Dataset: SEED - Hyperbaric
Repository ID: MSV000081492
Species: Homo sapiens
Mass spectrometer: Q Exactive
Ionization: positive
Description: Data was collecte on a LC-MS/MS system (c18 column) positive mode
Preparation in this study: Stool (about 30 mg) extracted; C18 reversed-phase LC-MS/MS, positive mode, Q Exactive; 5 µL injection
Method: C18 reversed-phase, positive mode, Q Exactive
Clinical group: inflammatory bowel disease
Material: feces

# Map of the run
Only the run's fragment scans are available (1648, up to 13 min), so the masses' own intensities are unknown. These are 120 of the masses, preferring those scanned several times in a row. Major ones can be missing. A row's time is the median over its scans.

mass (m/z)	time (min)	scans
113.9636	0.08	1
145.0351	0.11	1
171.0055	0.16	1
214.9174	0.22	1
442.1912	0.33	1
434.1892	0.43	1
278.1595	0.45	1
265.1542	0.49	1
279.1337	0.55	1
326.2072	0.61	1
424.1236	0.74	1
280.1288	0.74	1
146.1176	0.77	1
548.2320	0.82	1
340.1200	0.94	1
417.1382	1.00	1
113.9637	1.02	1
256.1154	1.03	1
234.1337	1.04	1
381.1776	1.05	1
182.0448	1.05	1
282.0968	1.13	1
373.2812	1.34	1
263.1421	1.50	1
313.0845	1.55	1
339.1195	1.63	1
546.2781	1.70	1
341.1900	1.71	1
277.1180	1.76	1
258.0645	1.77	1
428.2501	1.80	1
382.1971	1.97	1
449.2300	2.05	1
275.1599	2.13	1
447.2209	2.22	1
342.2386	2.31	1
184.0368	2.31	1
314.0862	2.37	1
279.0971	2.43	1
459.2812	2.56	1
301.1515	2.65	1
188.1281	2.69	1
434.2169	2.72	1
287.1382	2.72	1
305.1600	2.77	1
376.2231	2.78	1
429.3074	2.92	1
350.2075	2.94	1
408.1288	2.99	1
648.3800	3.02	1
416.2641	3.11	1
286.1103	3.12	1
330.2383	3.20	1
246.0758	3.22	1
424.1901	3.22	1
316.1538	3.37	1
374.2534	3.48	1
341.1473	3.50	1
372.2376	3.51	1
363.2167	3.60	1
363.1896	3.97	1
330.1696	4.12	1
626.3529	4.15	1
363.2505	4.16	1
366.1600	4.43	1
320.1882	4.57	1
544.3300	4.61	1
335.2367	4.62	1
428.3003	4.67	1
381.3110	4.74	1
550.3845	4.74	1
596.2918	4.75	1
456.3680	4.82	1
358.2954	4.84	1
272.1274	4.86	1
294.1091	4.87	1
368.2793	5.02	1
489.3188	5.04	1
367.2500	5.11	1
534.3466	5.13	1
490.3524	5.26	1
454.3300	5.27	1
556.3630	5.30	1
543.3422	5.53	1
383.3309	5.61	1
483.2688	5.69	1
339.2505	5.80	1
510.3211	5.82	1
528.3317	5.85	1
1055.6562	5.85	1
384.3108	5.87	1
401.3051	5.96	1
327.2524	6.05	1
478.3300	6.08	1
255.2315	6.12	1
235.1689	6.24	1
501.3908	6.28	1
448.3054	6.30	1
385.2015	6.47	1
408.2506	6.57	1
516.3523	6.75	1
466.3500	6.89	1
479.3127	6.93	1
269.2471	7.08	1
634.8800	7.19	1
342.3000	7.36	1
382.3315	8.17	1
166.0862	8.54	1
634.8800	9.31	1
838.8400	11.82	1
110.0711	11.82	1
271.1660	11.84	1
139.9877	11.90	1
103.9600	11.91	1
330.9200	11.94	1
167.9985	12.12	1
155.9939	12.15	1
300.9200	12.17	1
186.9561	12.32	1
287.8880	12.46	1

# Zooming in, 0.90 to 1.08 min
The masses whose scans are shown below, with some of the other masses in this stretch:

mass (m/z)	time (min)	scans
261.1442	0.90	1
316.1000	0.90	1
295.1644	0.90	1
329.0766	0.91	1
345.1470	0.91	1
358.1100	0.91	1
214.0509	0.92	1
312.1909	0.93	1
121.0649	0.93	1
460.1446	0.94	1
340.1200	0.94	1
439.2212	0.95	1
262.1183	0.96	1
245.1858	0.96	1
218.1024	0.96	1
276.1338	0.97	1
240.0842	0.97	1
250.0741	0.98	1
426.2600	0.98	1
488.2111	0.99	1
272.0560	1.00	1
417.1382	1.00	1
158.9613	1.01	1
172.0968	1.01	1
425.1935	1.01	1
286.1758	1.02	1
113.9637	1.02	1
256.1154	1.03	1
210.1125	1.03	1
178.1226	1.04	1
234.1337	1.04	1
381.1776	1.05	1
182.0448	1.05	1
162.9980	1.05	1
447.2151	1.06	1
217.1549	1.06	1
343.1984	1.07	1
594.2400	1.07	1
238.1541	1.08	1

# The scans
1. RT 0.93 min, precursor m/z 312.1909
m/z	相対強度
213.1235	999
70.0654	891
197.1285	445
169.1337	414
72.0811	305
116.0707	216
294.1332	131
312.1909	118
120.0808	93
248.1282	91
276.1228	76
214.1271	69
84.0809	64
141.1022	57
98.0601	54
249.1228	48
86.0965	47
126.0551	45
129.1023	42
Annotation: Tentative: Val-pro-pro (C15H25N3O4, [M+H]+), CC(C)C(N)C(=O)N1CCCC1C(=O)N1CCCC1C(=O)O, or a close isomer. Compound class: Organic Polymers > Polypeptides.
Fragment ions:
- 70.0654 C4H8N+
- 72.0811 C4H10N+
- 116.0707 C5H10NO2+
- 169.1337 C9H17N2O+
- 197.1285 C10H17N2O2+
- 213.1235 C10H17N2O3+ loss of C5H9NO
- 312.1909 C15H26N3O4+ (precursor)

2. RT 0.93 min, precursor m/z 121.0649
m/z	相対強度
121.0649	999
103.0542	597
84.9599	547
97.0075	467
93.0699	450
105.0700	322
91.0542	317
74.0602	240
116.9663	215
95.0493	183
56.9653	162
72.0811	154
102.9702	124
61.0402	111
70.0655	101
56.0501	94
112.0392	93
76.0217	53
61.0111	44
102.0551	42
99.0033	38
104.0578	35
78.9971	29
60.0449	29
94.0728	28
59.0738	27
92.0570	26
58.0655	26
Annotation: Mass differences fit H2O to 103.0542, CO to 93.0699, CH2O to 91.0542. Low-mass fragments fit 105.0700 C8H9+, 103.0542 C8H7+, 95.0493 C6H7O+, 93.0699 C7H9+, 91.0542 C7H7+, 72.0811 C4H10N+. Possible markers: 91.0542 (benzyl or tropylium).

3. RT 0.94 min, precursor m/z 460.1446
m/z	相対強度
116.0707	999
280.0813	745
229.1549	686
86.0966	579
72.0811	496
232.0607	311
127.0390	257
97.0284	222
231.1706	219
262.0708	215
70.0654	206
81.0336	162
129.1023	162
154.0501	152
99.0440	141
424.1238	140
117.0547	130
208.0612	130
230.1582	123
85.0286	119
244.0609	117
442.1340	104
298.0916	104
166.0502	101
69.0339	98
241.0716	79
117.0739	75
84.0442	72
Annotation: Tentative composition C19H26NO12+. (p = 0.82).
Fragment ions:
- 69.0339 C4H5O+
- 70.0654 C4H8N+
- 72.0811 C4H10N+
- 81.0336 C5H5O+
- 84.0442 C4H6NO+
- 85.0286 C4H5O2+
- 86.0966 C5H12N+
- 97.0284 C5H5O2+
- 99.0440 C5H7O2+
- 116.0707 C5H10NO2+
- 117.0547 C5H9O3+
- 127.0390 C6H7O3+
- 154.0501 C7H8NO3+
- 166.0502 C8H8NO3+
- 208.0612 C10H10NO4+
- 232.0607 C12H10NO4+
- 241.0716 C11H13O6+
- 244.0609 C13H10NO4+
- 262.0708 C13H12NO5+
- 280.0813 C13H14NO6+
- 298.0916 C13H16NO7+
- 424.1238 C19H22NO10+ loss of 2 H2O
- 442.1340 C19H24NO11+ loss of H2O
Ranked candidates for C19H25NO12 [M+H]+:
- O=C1OC2C(O)C(O)C(COC3OC(CO)C(O)C(O)C3O)OC2N1c1ccccc1O (0.39)
- not listed (0.61)

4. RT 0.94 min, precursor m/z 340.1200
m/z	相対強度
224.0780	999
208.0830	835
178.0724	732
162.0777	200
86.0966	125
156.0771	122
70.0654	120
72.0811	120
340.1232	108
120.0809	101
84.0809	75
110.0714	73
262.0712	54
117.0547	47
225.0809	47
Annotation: Low-mass fragments fit 162.0777 C7H8N5+, 120.0809 C8H10N+, 110.0714 C5H8N3+, 86.0966 C5H12N+, 84.0809 C5H10N+, 72.0811 C4H10N+, 70.0654 C4H8N+.

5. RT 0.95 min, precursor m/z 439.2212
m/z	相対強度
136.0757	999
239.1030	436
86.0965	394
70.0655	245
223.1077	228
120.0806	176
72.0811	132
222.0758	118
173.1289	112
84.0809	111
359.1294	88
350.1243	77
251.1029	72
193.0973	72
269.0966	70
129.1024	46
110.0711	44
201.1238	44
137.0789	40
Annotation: Low-mass fragments fit 173.1289 C8H17N2O2+, 136.0757 C8H10NO+, 120.0806 C8H10N+, 86.0965 C5H12N+, 84.0809 C5H10N+, 72.0811 C4H10N+, 70.0655 C4H8N+. Possible markers: 136.0757 (tyrosine immonium), 120.0806 (phenylalanine immonium), 86.0965 (leucine or isoleucine immonium).

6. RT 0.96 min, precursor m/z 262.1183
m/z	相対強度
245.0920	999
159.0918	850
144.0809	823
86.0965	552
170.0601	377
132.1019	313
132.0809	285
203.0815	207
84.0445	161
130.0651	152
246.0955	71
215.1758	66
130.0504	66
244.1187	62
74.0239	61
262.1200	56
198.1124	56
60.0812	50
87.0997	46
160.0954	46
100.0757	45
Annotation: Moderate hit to Trp-gly, NC(Cc1c[nH]c2ccccc12)C(=O)NCC(=O)O; C13H15N3O3 as [M+H]+. The formula is firmer than the structure. Belongs to Carboxylic acids and derivatives.
Fragment ions:
- 74.0239 C2H4NO2+
- 130.0651 C9H8N+
- 132.0809 C9H10N+
- 144.0809 C10H10N+
- 159.0918 C10H11N2+
- 170.0601 C11H8NO+ loss of C2H8N2O2
- 203.0815 C11H11N2O2+ loss of C2H5NO
- 245.0920 C13H13N2O3+ loss of NH3
- 262.1200 C13H16N3O3+ (precursor)

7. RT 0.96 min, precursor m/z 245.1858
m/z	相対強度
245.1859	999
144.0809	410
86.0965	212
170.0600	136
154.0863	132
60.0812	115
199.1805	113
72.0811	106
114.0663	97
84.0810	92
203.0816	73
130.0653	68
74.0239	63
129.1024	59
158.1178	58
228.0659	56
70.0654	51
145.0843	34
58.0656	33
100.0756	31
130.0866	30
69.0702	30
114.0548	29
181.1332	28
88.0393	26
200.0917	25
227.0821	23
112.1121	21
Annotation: Tentative composition C12H25N2O3+. (p = 0.50). Class: Carboxylic acids and derivatives.
Fragment ions:
- 58.0656 C3H8N+
- 60.0812 C3H10N+
- 69.0702 C5H9+
- 70.0654 C4H8N+
- 72.0811 C4H10N+
- 74.0239 C2H4NO2+
- 84.0810 C5H10N+
- 86.0965 C5H12N+
- 88.0393 C3H6NO2+
- 100.0756 C5H10NO+
- 112.1121 C7H14N+
- 114.0548 C5H8NO2+
- 129.1024 C6H13N2O+
- 130.0653 C9H8N+
- 130.0866 C6H12NO2+
- 158.1178 C8H16NO2+ loss of C4H9NO
- 181.1332 C10H17N2O+
- 199.1805 C11H23N2O+ loss of CH2O2
- 245.1859 C12H25N2O3+ (precursor)

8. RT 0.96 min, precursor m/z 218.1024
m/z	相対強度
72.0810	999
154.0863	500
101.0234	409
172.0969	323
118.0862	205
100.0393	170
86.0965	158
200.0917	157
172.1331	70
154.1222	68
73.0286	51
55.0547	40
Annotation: [M+H]+ of C9H15NO5, probably 2-(3-carboxypropanoylamino)-3-methylbutanoic acid, CC(C)C(NC(=O)CCC(=O)O)C(=O)O. (p = 0.72). Class: Carboxylic acids and derivatives.
Fragment ions:
- 55.0547 C4H7+
- 72.0810 C4H10N+ valine immonium
- 73.0286 C3H5O2+
- 86.0965 C5H12N+
- 100.0393 C4H6NO2+
- 101.0234 C4H5O3+ (piece *C(=O)CCC(=O)O)
- 118.0862 C5H12NO2+ (piece *NC(C(=O)O)C(C)C)
- 154.0863 C8H12NO2+ loss of CH2O2 + H2O
- 172.0969 C8H14NO3+ loss of CH2O2
- 200.0917 C9H14NO4+ loss of H2O
Ranked candidates for C9H15NO5 [M+H]+:
- 2-(3-carboxypropanoylamino)-3-methylbutanoic acid, CC(C)C(NC(=O)CCC(=O)O)C(=O)O (0.72)
- not listed (0.28)

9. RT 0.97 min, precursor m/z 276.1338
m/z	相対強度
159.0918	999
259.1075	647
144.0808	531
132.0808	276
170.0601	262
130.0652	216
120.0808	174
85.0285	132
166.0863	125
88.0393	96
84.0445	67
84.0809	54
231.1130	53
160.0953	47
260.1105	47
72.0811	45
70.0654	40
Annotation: Likely tryptophylalanine, CC(NC(=O)C(N)Cc1c[nH]c2ccccc12)C(=O)O or a close isomer (C14H17N3O3, [M+H]+). (p = 0.74). Class: Carboxylic acids and derivatives.
Fragment ions:
- 70.0654 C4H8N+
- 72.0811 C4H10N+
- 84.0445 C4H6NO+
- 84.0809 C5H10N+
- 85.0285 C4H5O2+
- 88.0393 C3H6NO2+
- 120.0808 C8H10N+
- 130.0652 C9H8N+
- 132.0808 C9H10N+
- 144.0808 C10H10N+
- 159.0918 C10H11N2+
- 166.0863 C9H12NO2+
- 170.0601 C11H8NO+
- 231.1130 C13H15N2O2+ loss of CH3NO
- 259.1075 C14H15N2O3+ loss of NH3

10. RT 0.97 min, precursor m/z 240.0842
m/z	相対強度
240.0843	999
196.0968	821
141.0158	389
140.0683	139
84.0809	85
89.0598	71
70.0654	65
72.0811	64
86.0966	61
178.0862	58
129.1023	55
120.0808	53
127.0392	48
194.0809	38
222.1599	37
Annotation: Elutes with scan 8, and together they fit one molecule, C9H15NO5, as [M+H]+ there and [M+Na]+ here. That would make the ion C9H15NNaO5+.

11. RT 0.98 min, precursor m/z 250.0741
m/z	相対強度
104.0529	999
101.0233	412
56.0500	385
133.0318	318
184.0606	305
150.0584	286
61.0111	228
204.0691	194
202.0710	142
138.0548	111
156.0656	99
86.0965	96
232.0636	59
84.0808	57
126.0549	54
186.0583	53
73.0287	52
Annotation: [M+H]+ of C9H15NO5S, probably N-succinyl methionine, CSCCC(NC(=O)CCC(=O)O)C(=O)O. (p = 0.76). Class: Carboxylic acids and derivatives.
Fragment ions:
- 56.0500 C3H6N+
- 61.0111 C2H5S+
- 73.0287 C3H5O2+
- 84.0808 C5H10N+
- 86.0965 C5H12N+
- 101.0233 C4H5O3+ (piece *C(=O)CCC(=O)O)
- 104.0529 C4H10NS+
- 126.0549 C6H8NO2+
- 133.0318 C5H9O2S+ (piece *C(CCSC)C(=O)O)
- 138.0548 C7H8NO2+
- 150.0584 C5H12NO2S+ (piece *NC(CCSC)C(=O)O)
- 156.0656 C7H10NO3+ loss of C2H6O2S
- 184.0606 C8H10NO4+
- 186.0583 C8H12NO2S+ loss of CH2O2 + H2O
- 202.0710 C8H12NO5+ loss of CH4S
- 204.0691 C8H14NO3S+ loss of CH2O2
- 232.0636 C9H14NO4S+ loss of H2O
Ranked candidates for C9H15NO5S [M+H]+:
- N-succinyl methionine, CSCCC(NC(=O)CCC(=O)O)C(=O)O (0.76)
- not listed (0.24)

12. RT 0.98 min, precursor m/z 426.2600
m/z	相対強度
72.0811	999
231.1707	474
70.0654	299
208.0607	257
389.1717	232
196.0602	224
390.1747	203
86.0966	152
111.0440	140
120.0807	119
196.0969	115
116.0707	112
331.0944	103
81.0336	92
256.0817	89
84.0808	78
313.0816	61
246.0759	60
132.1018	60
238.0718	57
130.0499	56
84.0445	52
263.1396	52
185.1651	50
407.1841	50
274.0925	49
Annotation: Tentative composition C21H36N3O6+. This ion alone may not settle the call. (p = 0.52).
Fragment ions:
- 70.0654 C4H8N+
- 72.0811 C4H10N+
- 81.0336 C5H5O+
- 84.0445 C4H6NO+
- 84.0808 C5H10N+
- 86.0966 C5H12N+
- 111.0440 C6H7O2+
- 116.0707 C5H10NO2+
- 120.0807 C8H10N+
- 130.0499 C5H8NO3+
- 132.1018 C6H14NO2+
- 185.1651 C10H21N2O+
- 196.0602 C9H10NO4+
- 196.0969 C10H14NO3+
- 208.0607 C10H10NO4+
- 231.1707 C11H23N2O3+
- 238.0718 C11H12NO5+
- 256.0817 C11H14NO6+
- 263.1396 C14H19N2O3+

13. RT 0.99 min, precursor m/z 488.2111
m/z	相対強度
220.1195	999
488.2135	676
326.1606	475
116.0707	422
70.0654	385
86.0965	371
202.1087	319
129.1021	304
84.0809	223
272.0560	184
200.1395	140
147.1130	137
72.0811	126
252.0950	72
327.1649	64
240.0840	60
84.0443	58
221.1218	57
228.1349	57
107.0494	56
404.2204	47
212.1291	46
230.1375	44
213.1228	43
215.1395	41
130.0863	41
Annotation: Low-mass fragments fit 147.1130 C6H15N2O2+, 129.1021 C6H13N2O+, 116.0707 C5H10NO2+, 107.0494 C7H7O+, 86.0965 C5H12N+, 84.0809 C5H10N+, 84.0443 C4H6NO+, 72.0811 C4H10N+, 70.0654 C4H8N+. Possible markers: 86.0965 (leucine or isoleucine immonium), 84.0809 (lysine or pipecolate immonium), 70.0654 (proline immonium).

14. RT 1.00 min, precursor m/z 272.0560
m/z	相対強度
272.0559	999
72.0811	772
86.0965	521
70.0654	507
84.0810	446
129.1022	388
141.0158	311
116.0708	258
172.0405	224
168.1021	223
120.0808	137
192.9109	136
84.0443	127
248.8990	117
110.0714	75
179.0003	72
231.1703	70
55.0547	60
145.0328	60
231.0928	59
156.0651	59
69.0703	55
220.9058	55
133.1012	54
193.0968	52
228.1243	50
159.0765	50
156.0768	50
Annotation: Elutes with scan 11, and the two masses fit one molecule, C9H15NO5S, as [M+H]+ there and [M+Na]+ here. [M+Na]+ of C9H15NO5S, probably N-succinyl methionine, CSCCC(NC(=O)CCC(=O)O)C(=O)O. (p = 0.71). Class: Carboxylic acids and derivatives. This ion alone may not settle the call.
Fragment ions:
- 55.0547 C4H7+
- 69.0703 C5H9+
- 70.0654 C4H8N+
- 72.0811 C4H10N+
- 84.0443 C4H6NO+
- 84.0810 C5H10N+
- 86.0965 C5H12N+
- 116.0708 C5H10NO2+
- 120.0808 C8H10N+
- 141.0158 C4H6NaO4+
- 156.0651 C7H10NO3+
- 168.1021 C9H14NO2+
- 172.0405 C5H11NNaO2S+
- 179.0003 C5H7O5S+ loss of C4H8NNa
- 272.0559 C9H15NNaO5S+ (precursor)

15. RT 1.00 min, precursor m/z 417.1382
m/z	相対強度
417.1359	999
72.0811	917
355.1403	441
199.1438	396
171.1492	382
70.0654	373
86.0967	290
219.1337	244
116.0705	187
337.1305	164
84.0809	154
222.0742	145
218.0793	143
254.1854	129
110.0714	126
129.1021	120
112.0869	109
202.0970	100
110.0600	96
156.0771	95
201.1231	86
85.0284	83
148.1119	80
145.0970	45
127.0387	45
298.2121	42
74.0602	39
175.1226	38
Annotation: Low-mass fragments fit 171.1492 C9H19N2O+, 148.1119 C10H14N+, 129.1021 C6H13N2O+, 116.0705 C5H10NO2+, 112.0869 C5H10N3+, 110.0714 C5H8N3+, 110.0600 C6H8NO+, 86.0967 C5H12N+, 85.0284 C4H5O2+, 84.0809 C5H10N+, 72.0811 C4H10N+, 70.0654 C4H8N+. Possible markers: 86.0967 (leucine or isoleucine immonium), 84.0809 (lysine or pipecolate immonium), 70.0654 (proline immonium).

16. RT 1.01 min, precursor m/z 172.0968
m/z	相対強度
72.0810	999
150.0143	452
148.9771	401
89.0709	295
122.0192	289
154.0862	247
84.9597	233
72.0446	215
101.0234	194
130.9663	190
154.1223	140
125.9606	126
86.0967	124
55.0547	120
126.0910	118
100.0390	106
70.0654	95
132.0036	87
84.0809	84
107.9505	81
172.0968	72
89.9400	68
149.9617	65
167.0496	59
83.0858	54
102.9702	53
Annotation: Ion formula C8H14NO3+; adduct and structure open. A better scan would help confirm this.

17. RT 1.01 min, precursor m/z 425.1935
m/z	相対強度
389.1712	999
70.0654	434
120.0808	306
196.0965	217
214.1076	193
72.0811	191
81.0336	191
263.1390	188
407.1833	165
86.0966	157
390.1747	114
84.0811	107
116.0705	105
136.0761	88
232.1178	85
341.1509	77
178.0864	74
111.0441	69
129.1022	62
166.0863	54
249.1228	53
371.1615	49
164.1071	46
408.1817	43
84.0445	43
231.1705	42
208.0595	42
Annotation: Likely formula C20H28N2O8 ([M+H]+, ion C20H29N2O8+). (p = 0.97). Class: Carboxylic acids and derivatives.
Fragment ions:
- 70.0654 C4H8N+
- 72.0811 C4H10N+
- 81.0336 C5H5O+
- 84.0445 C4H6NO+
- 84.0811 C5H10N+
- 86.0966 C5H12N+
- 111.0441 C6H7O2+
- 116.0705 C5H10NO2+
- 120.0808 C8H10N+
- 129.1022 C6H13N2O+
- 136.0761 C8H10NO+
- 164.1071 C10H14NO+
- 166.0863 C9H12NO2+
- 178.0864 C10H12NO2+
- 196.0965 C10H14NO3+
- 208.0595 C10H10NO4+
- 214.1076 C10H16NO4+
- 231.1705 C11H23N2O3+
- 232.1178 C10H18NO5+
- 249.1228 C13H17N2O3+
- 263.1390 C14H19N2O3+
- 341.1509 C19H21N2O4+
- 371.1615 C20H23N2O5+ loss of 3 H2O
- 389.1712 C20H25N2O6+ loss of 2 H2O
Ranked candidates for C20H28N2O8 [M+H]+:
- O=C(O)C(Cc1ccccc1)NC(=O)C1CCCN1CC(=O)C(O)C(O)C(O)CO (in silico) (0.10)
- O=C(O)C(Cc1ccccc1)NC(=O)C1CCCN1CC1(O)OC(CO)C(O)C1O (in silico) (0.09)
- not listed (0.81)

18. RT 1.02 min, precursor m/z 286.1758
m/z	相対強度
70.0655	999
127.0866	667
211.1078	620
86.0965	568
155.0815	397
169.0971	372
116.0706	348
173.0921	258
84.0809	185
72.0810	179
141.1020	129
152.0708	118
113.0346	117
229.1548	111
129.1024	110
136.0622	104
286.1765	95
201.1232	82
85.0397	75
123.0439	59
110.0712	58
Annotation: Likely formula C13H23N3O4 ([M+H]+, ion C13H24N3O4+). (p = 0.94).
Fragment ions:
- 70.0655 C4H8N+
- 72.0810 C4H10N+
- 84.0809 C5H10N+
- 85.0397 C3H5N2O+
- 86.0965 C5H12N+
- 110.0712 C5H8N3+
- 113.0346 C4H5N2O2+
- 116.0706 C5H10NO2+
- 123.0439 C7H7O2+
- 127.0866 C6H11N2O+
- 129.1024 C6H13N2O+
- 136.0622 C7H8N2O+•
- 141.1020 C7H13N2O+
- 152.0708 C8H10NO2+
- 155.0815 C7H11N2O2+
- 169.0971 C8H13N2O2+
- 173.0921 C7H13N2O3+
- 201.1232 C9H17N2O3+ loss of C4H7NO
- 211.1078 C10H15N2O3+ loss of C3H9NO
- 229.1548 C11H21N2O3+ loss of C2H3NO
- 286.1765 C13H24N3O4+ (precursor)
Ranked candidates for C13H23N3O4 [M+H]+:
- Gly-Pro-Ile, CCC(C)C(NC(=O)C1CCCN1C(=O)CN)C(=O)O (0.15)
- Gly-Pro-Leu, CC(C)CC(NC(=O)C1CCCN1C(=O)CN)C(=O)O (0.10)
- not listed (0.75)

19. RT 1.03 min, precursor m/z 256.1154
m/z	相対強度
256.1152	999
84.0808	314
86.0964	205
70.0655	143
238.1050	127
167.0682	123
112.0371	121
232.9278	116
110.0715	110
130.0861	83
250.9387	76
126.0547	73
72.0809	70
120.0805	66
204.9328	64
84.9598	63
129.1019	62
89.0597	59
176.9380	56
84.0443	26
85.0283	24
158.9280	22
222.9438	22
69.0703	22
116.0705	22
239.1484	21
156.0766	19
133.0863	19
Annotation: Likely formula C10H19NO5 ([M+Na]+, ion C10H19NNaO5+). This ion alone may not settle the call. (p = 0.89).
Fragment ions:
- 69.0703 C5H9+
- 70.0655 C4H8N+
- 72.0809 C4H10N+
- 84.0443 C4H6NO+
- 84.0808 C5H10N+
- 85.0283 C4H5O2+
- 86.0964 C5H12N+
- 89.0597 C4H9O2+
- 112.0371 C3H7NNaO2+
- 116.0705 C5H10NO2+
- 120.0805 C8H10N+
- 126.0547 C6H8NO2+
- 130.0861 C6H12NO2+
- 133.0863 C6H13O3+
- 167.0682 C7H12NaO3+ loss of C3H7NO2
- 238.1050 C10H17NNaO4+ loss of H2O
- 256.1152 C10H19NNaO5+ (precursor)

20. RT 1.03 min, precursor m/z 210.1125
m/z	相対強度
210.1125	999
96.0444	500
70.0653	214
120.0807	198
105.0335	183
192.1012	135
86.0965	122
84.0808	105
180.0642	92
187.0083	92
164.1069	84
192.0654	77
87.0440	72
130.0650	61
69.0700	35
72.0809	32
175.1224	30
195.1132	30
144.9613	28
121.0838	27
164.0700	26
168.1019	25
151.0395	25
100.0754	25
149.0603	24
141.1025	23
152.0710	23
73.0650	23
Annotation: Ion formula C11H16NO3+; adduct and structure open. (p = 0.98).
Fragment ions:
- 69.0700 C5H9+
- 70.0653 C4H8N+
- 72.0809 C4H10N+
- 73.0650 C4H9O+
- 84.0808 C5H10N+
- 86.0965 C5H12N+
- 87.0440 C4H7O2+
- 96.0444 C5H6NO+
- 100.0754 C5H10NO+
- 105.0335 C7H5O+
- 120.0807 C8H10N+ loss of C3H6O3
- 130.0650 C9H8N+
- 149.0603 C9H9O2+ loss of C2H7NO
- 151.0395 C8H7O3+ loss of C3H9N
- 152.0710 C8H10NO2+ loss of C3H6O
- 164.0700 C9H10NO2+ loss of C2H6O
- 164.1069 C10H14NO+ loss of CH2O2
- 168.1019 C9H14NO2+ loss of C2H2O
- 192.1012 C11H14NO2+ loss of H2O
- 210.1125 C11H16NO3+ (precursor)

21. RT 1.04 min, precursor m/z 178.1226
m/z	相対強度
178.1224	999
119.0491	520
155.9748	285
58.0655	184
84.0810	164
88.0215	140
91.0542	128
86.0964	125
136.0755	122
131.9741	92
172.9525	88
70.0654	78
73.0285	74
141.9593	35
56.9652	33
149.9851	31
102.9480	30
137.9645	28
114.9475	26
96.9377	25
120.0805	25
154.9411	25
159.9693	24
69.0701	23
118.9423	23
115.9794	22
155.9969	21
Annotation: Ion formula C11H16NO+; adduct and structure open. (p = 0.98).
Fragment ions:
- 58.0655 C3H8N+
- 69.0701 C5H9+
- 70.0654 C4H8N+
- 84.0810 C5H10N+ loss of C6H6O
- 86.0964 C5H12N+ loss of C6H4O
- 91.0542 C7H7+ loss of C4H9NO
- 119.0491 C8H7O+ loss of C3H9N
- 120.0805 C8H10N+ loss of C3H6O
- 136.0755 C8H10NO+ loss of C3H6
- 178.1224 C11H16NO+ (precursor)
Ranked candidates for C11H16NO [M]+:
- trimethyl-(4-methylbenzoyl)azanium, Cc1ccc(C(=O)[N+](C)(C)C)cc1 (0.14)
- not listed (0.86)

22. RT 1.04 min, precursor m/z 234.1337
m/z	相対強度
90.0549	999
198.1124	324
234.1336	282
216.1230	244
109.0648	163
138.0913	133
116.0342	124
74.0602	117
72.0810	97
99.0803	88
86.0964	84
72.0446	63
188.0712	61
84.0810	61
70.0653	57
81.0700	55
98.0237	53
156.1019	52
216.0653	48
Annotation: Comes out with scan 19, and the two masses fit one molecule, C10H19NO5, as [M+Na]+ there and [M+H]+ here. That would make the ion C10H20NO5+.
Fragment ions:
- 70.0653 C4H8N+
- 72.0446 C3H6NO+
- 72.0810 C4H10N+
- 74.0602 C3H8NO+
- 81.0700 C6H9+
- 84.0810 C5H10N+
- 86.0964 C5H12N+
- 90.0549 C3H8NO2+
- 98.0237 C4H4NO2+
- 99.0803 C6H11O+
- 109.0648 C7H9O+
- 116.0342 C4H6NO3+
- 138.0913 C8H12NO+
- 156.1019 C8H14NO2+ loss of C2H6O3
- 198.1124 C10H16NO3+ loss of 2 H2O
- 216.1230 C10H18NO4+ loss of H2O
- 234.1336 C10H20NO5+ (precursor)
Ranked candidates for C10H19NO5 [M+H]+:
- CC(O)C(C)(C)C(O)C(=O)NCCC(=O)O (0.20)
- CCC(C)(CO)C(O)C(=O)NCCC(=O)O (in silico) (0.10)
- CC(C)(CCO)C(O)C(=O)NCCC(=O)O (0.03)
- not listed (0.67)

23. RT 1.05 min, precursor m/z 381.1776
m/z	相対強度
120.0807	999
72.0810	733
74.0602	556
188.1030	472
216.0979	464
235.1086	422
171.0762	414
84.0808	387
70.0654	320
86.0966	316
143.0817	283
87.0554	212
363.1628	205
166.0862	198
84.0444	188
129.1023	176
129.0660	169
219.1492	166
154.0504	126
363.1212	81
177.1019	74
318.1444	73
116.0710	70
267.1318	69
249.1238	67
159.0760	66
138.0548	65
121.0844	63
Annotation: Likely Asn-Thr-Phe, CC(O)C(NC(=O)C(N)CC(N)=O)C(=O)NC(Cc1ccccc1)C(=O)O or a close isomer (C17H24N4O6, [M+H]+). (p = 0.71). Class: Polypeptides.
Fragment ions:
- 70.0654 C4H8N+
- 72.0810 C4H10N+
- 74.0602 C3H8NO+
- 84.0444 C4H6NO+
- 84.0808 C5H10N+
- 86.0966 C5H12N+
- 87.0554 C3H7N2O+
- 116.0710 C5H10NO2+
- 120.0807 C8H10N+
- 129.0660 C5H9N2O2+
- 129.1023 C6H13N2O+
- 138.0548 C7H8NO2+
- 143.0817 C6H11N2O2+
- 154.0504 C7H8NO3+
- 159.0760 C6H11N2O3+
- 166.0862 C9H12NO2+
- 171.0762 C7H11N2O3+
- 177.1019 C10H13N2O+
- 188.1030 C7H14N3O3+
- 216.0979 C8H14N3O4+
- 219.1492 C13H19N2O+
- 235.1086 C12H15N2O3+
- 249.1238 C13H17N2O3+
- 318.1444 C16H20N3O4+ loss of CH5NO2

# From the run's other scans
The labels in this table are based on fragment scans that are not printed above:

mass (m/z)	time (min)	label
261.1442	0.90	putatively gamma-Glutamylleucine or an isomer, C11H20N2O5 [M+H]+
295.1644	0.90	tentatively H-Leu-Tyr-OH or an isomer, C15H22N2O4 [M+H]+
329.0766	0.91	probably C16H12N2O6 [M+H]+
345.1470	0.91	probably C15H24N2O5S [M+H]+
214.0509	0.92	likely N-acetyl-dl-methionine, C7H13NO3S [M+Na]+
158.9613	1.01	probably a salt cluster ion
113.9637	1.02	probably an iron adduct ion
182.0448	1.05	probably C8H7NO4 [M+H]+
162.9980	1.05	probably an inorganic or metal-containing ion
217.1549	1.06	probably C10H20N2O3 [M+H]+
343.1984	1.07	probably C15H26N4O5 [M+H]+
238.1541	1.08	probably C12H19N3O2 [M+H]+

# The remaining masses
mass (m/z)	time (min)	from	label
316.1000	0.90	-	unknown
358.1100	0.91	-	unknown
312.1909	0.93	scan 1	tentatively Val-pro-pro or an isomer, C15H25N3O4 [M+H]+
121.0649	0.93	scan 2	unknown
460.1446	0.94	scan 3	tentatively C19H26NO12+
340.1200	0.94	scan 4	unknown
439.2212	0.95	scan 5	unknown
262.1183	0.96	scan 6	tentatively Trp-gly or an isomer, C13H15N3O3 [M+H]+
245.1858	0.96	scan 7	tentatively C12H25N2O3+
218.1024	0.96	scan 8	likely 2-(3-carboxypropanoylamino)-3-methylbutanoic acid, C9H15NO5 [M+H]+
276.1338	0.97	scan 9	likely tryptophylalanine or an isomer, C14H17N3O3 [M+H]+
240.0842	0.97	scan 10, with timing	probably [M+Na]+ of the molecule that gives 218.1024 (C9H15NO5)
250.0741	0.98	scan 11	likely N-succinyl methionine, C9H15NO5S [M+H]+
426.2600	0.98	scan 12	tentatively C21H36N3O6+
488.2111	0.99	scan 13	unknown
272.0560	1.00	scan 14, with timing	probably [M+Na]+ of the molecule that gives 250.0741 (likely N-succinyl methionine)
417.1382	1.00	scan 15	unknown
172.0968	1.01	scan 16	probably C8H14NO3+
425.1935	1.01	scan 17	probably C20H28N2O8 [M+H]+
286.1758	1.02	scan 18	probably C13H23N3O4 [M+H]+
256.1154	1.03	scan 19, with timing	probably [M+Na]+ of the molecule that gives 234.1337 (C10H19NO5)
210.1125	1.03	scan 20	C11H16NO3+
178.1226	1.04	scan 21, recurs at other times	C11H16NO+ (perhaps background, or a peak's tail)
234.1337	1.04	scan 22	probably C10H19NO5 [M+H]+
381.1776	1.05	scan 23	likely Asn-Thr-Phe or an isomer, C17H24N4O6 [M+H]+
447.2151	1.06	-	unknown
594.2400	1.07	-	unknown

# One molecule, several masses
- At 0.96 min, 2 masses probably come from one molecule, likely 2-(3-carboxypropanoylamino)-3-methylbutanoic acid (C9H15NO5): 218.1024 [M+H]+ and 240.0842 [M+Na]+.
- At 0.98 min, 2 masses probably come from one molecule, likely N-succinyl methionine (C9H15NO5S): 250.0741 [M+H]+ and 272.0560 [M+Na]+.
- At 1.04 min, 2 masses probably come from one molecule, C10H19NO5: 234.1337 [M+H]+ and 256.1154 [M+Na]+.